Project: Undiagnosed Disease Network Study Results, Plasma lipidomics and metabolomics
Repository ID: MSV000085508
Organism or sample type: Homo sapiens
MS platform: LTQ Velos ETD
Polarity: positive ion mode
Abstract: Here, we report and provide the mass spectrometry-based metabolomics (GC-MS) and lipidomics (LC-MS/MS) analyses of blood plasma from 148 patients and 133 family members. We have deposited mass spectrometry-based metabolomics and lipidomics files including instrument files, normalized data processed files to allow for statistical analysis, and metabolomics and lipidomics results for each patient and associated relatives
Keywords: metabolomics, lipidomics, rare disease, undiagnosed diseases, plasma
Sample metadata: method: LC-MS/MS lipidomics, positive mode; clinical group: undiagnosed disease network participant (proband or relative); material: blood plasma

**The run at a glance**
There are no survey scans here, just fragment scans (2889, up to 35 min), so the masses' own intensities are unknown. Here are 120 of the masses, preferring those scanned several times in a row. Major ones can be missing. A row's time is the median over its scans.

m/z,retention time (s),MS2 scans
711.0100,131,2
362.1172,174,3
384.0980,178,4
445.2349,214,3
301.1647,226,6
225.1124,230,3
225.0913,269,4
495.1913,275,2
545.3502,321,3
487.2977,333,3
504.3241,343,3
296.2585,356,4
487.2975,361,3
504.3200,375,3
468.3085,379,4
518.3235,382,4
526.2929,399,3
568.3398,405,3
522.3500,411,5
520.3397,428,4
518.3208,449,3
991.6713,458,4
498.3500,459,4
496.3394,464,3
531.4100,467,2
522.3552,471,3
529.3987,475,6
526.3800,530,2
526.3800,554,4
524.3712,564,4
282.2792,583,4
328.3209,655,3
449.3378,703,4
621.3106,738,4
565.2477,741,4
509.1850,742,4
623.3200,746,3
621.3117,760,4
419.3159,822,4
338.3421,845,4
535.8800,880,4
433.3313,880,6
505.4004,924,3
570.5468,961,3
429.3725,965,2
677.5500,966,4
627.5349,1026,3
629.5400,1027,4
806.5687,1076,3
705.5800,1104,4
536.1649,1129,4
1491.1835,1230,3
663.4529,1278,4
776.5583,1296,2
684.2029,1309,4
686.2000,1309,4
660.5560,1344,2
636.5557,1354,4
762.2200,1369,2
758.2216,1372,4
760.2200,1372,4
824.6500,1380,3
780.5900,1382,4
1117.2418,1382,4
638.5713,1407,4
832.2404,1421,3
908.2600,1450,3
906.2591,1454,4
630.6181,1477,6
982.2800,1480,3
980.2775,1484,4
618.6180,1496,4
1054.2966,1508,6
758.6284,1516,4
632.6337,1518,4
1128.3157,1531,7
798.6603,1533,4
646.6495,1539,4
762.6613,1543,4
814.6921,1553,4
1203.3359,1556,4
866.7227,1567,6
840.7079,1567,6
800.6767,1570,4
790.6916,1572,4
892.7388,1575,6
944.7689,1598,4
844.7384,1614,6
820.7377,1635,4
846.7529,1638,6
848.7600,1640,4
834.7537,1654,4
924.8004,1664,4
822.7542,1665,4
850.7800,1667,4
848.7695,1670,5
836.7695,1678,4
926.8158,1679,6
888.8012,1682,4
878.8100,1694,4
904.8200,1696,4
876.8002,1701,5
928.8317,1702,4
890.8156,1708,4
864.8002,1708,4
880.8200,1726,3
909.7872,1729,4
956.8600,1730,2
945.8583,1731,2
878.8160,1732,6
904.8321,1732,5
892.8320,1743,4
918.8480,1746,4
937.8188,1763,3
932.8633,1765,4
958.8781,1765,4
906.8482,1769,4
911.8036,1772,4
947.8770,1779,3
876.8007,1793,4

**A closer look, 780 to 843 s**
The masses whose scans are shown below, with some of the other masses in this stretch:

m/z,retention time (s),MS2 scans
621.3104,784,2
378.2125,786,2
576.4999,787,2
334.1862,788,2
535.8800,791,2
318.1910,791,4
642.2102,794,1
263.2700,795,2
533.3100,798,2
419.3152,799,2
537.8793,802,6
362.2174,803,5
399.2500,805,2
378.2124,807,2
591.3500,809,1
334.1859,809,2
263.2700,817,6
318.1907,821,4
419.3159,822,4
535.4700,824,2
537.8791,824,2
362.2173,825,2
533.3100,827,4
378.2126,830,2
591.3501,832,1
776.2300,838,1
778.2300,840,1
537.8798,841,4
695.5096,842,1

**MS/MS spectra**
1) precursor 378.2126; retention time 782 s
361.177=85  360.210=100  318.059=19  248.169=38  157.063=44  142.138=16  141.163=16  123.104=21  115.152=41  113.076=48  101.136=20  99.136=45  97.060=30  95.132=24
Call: Ion formula C17H32NO8+; adduct and structure open. A better scan would help confirm this.

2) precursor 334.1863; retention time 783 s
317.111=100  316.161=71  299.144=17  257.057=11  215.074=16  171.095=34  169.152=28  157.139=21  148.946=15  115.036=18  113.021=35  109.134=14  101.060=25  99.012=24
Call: Tentative composition C15H28NO7+. A better scan would help confirm this.

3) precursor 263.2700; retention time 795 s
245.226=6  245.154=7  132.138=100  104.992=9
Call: Tentative composition C14H35N2O2+.
Peak formulas, by exact mass:
132.138 C7H18NO+ loss of C7H17NO

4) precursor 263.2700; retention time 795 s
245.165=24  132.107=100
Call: Tentative composition C14H35N2O2+. A better scan would help confirm this. Much of the strong signal is not assigned to this ion.

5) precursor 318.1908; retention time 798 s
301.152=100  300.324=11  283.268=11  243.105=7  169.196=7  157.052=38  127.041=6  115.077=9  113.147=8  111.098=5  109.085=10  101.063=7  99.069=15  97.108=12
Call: Ion formula C15H28NO6+; adduct and structure open. A better scan would help confirm this.

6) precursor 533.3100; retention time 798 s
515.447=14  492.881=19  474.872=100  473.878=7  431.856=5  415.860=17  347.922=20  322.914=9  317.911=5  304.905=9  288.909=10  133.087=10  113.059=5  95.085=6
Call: Fragments with one fitting formula: 133.087 C6H13O3+, 95.085 C7H11+.

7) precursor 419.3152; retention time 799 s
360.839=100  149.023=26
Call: C26H43O4+; most likely C26H42O4 as [M+H]+. No structure assigned. Much of the strong signal is not assigned to this ion.

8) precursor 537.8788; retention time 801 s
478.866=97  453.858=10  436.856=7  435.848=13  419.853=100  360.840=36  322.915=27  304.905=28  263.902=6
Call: Reads as inorganic or metal-containing ion.

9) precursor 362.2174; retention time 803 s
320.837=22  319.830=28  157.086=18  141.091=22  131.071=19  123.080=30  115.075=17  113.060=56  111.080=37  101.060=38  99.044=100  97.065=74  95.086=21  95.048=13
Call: C17H32NO7+; most likely C17H28O7 as [M+NH4]+. No structure assigned.
Peak formulas, by exact mass:
95.048 C6H7O+
95.086 C7H11+
97.065 C6H9O+
99.044 C5H7O2+
101.060 C5H9O2+
111.080 C7H11O+
113.060 C6H9O2+
115.075 C6H11O2+
123.080 C8H11O+
131.071 C6H11O3+
141.091 C8H13O2+
157.086 C8H13O3+

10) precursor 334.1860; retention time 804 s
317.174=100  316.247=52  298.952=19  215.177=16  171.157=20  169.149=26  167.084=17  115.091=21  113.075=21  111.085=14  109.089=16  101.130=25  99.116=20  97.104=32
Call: Fragments with one fitting formula: 99.116 C7H15+.

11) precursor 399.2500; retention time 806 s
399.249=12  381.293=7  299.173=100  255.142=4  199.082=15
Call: Ion formula C18H40O7P+; adduct and structure open. A better scan would help confirm this. Much of the strong signal is not assigned to this ion.

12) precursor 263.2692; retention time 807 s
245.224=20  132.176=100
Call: Tentative composition C14H35N2O2+. A better scan would help confirm this. Much of the strong signal is not assigned to this ion.

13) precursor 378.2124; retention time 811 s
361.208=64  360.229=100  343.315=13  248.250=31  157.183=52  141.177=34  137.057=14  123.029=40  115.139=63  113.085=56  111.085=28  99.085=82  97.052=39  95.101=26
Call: Tentative composition C17H32NO8+. A better scan would help confirm this.

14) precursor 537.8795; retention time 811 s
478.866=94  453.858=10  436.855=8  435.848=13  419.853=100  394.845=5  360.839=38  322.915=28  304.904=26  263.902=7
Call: Reads as inorganic or metal-containing ion.

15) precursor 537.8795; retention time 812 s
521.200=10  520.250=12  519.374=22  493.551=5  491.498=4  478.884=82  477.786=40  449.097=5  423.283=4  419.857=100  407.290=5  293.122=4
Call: Reads as inorganic or metal-containing ion. A better scan would help confirm this.

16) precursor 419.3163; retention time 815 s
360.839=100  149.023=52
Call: C26H43O4+; most likely C26H42O4 as [M+H]+. No structure assigned. Much of the strong signal is not assigned to this ion.

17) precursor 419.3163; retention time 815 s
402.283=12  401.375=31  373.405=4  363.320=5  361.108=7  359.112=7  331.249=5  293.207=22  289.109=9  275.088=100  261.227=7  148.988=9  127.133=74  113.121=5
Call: Tentative composition C26H43O4+. A better scan would help confirm this. Much of the strong signal is not assigned to this ion.

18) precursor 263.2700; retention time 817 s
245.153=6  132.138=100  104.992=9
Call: Tentative composition C14H35N2O2+.
Peak formulas, by exact mass:
132.138 C7H18NO+ loss of C7H17NO

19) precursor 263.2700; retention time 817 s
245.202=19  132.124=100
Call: Tentative composition C14H35N2O2+. A better scan would help confirm this. Much of the strong signal is not assigned to this ion.

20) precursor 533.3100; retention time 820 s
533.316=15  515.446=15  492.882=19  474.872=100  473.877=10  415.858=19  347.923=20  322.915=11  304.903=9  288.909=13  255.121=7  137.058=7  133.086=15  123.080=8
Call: Fragments with one fitting formula: 133.086 C6H13O3+. Commonly read as 133.086 (polyethylene glycol unit), though other structures fit.

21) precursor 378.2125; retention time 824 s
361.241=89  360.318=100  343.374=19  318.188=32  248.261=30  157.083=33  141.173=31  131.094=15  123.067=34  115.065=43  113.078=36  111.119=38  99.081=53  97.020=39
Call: Tentative composition C17H32NO8+. A better scan would help confirm this.

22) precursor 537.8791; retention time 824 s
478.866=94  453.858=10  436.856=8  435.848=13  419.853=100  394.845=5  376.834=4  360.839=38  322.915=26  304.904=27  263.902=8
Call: Reads as inorganic or metal-containing ion.

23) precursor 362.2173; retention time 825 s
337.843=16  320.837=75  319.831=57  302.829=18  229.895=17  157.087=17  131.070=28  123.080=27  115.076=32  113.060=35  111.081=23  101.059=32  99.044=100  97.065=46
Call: C17H32NO7+; most likely C17H28O7 as [M+NH4]+. No structure assigned. A better scan would help confirm this.
Peak formulas, by exact mass:
97.065 C6H9O+
99.044 C5H7O2+
101.059 C5H9O2+
111.081 C7H11O+
113.060 C6H9O2+
115.076 C6H11O2+
123.080 C8H11O+
131.070 C6H11O3+
157.087 C8H13O3+

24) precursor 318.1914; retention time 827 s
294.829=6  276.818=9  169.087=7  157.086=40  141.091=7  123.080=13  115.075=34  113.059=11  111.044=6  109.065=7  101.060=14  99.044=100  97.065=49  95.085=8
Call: C15H28NO6+; most likely C15H24O6 as [M+NH4]+. No structure assigned.
Peak formulas, by exact mass:
95.085 C7H11+
97.065 C6H9O+
99.044 C5H7O2+
101.060 C5H9O2+
109.065 C7H9O+
111.044 C6H7O2+
113.059 C6H9O2+
115.075 C6H11O2+
123.080 C8H11O+ loss of C7H17NO5
141.091 C8H13O2+ loss of C7H15NO4
157.086 C8H13O3+ loss of C7H15NO3
169.087 C9H13O3+ loss of C6H15NO3
Possible structures for C15H24O6 [M+NH4]+ (probability):
CC=COC1C(C2COC(C)(C)O2)OC2OC(C)(C)OC21 (11%)
something else (89%)

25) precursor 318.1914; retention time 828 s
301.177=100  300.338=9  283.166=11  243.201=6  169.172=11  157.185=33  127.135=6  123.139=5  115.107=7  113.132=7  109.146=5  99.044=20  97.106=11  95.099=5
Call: Ion formula C15H28NO6+; adduct and structure open. A better scan would help confirm this. Much of the strong signal is not assigned to this ion.

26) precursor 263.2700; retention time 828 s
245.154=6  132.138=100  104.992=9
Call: Tentative composition C14H35N2O2+.
Peak formulas, by exact mass:
132.138 C7H18NO+ loss of C7H17NO

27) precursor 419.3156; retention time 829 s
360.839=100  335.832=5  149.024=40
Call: C26H43O4+; most likely C26H42O4 as [M+H]+. No structure assigned. Much of the strong signal is not assigned to this ion.

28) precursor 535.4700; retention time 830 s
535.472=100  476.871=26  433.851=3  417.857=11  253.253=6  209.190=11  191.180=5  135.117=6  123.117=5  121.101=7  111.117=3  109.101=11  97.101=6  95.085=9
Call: Tentative composition C34H63O4+. A better scan would help confirm this.
Peak formulas, by exact mass:
95.085 C7H11+
97.101 C7H13+
109.101 C8H13+
111.117 C8H15+
121.101 C9H13+
123.117 C9H15+
135.117 C10H15+
191.180 C14H23+
209.190 C14H25O+
253.253 C17H33O+
535.472 C34H63O4+ precursor

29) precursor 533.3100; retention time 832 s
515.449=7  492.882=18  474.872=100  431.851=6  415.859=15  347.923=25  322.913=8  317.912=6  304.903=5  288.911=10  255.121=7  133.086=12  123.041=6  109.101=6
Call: Fragments with one fitting formula: 133.086 C6H13O3+, 109.101 C8H13+.

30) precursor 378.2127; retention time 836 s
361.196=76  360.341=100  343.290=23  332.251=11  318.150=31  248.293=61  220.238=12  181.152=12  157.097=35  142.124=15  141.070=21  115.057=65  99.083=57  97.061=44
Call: Fragments with one fitting formula: 157.097 C7H13N2O2+, 141.070 C11H9+.

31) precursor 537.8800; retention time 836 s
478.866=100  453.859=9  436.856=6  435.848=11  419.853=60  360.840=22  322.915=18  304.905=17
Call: Reads as inorganic or metal-containing ion.

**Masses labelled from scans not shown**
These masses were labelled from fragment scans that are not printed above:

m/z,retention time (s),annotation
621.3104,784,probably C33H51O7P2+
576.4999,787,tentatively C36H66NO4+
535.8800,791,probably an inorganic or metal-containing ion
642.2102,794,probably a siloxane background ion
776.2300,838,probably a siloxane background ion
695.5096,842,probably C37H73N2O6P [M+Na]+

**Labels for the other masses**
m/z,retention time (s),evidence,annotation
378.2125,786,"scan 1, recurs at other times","probably C17H32NO8+ (perhaps background, or a peak's tail)"
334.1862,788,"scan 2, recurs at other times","tentatively C15H28NO7+ (perhaps background, or a peak's tail)"
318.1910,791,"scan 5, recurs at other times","probably C15H28NO6+ (perhaps background, or a peak's tail)"
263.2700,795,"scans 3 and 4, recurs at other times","tentatively C14H35N2O2+ (perhaps background, or a peak's tail)"
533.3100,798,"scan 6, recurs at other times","unknown (perhaps background, or a peak's tail)"
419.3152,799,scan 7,probably C26H42O4 [M+H]+ (the spectrum may be mixed)
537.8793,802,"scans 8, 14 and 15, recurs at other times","probably an inorganic or metal-containing ion (perhaps background, or a peak's tail)"
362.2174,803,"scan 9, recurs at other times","probably C17H28O7 [M+NH4]+ (perhaps background, or a peak's tail)"
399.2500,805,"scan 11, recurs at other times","probably C18H40O7P+ (the spectrum may be mixed) (perhaps background, or a peak's tail)"
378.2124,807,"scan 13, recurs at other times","tentatively C17H32NO8+ (perhaps background, or a peak's tail)"
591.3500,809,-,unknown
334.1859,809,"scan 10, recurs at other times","unknown (perhaps background, or a peak's tail)"
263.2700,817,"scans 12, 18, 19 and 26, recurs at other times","tentatively C14H35N2O2+ (the spectrum may be mixed) (perhaps background, or a peak's tail)"
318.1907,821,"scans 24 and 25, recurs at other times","probably C15H24O6 [M+NH4]+ (perhaps background, or a peak's tail)"
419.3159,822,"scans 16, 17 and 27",probably C26H42O4 [M+H]+ (the spectrum may be mixed)
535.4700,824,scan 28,tentatively C34H63O4+
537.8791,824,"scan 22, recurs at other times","probably an inorganic or metal-containing ion (perhaps background, or a peak's tail)"
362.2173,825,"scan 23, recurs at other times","probably C17H28O7 [M+NH4]+ (perhaps background, or a peak's tail)"
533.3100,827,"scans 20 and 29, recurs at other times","unknown (perhaps background, or a peak's tail)"
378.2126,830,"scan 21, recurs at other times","tentatively C17H32NO8+ (perhaps background, or a peak's tail)"
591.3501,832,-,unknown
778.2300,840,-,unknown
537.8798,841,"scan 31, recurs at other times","probably an inorganic or metal-containing ion (perhaps background, or a peak's tail)"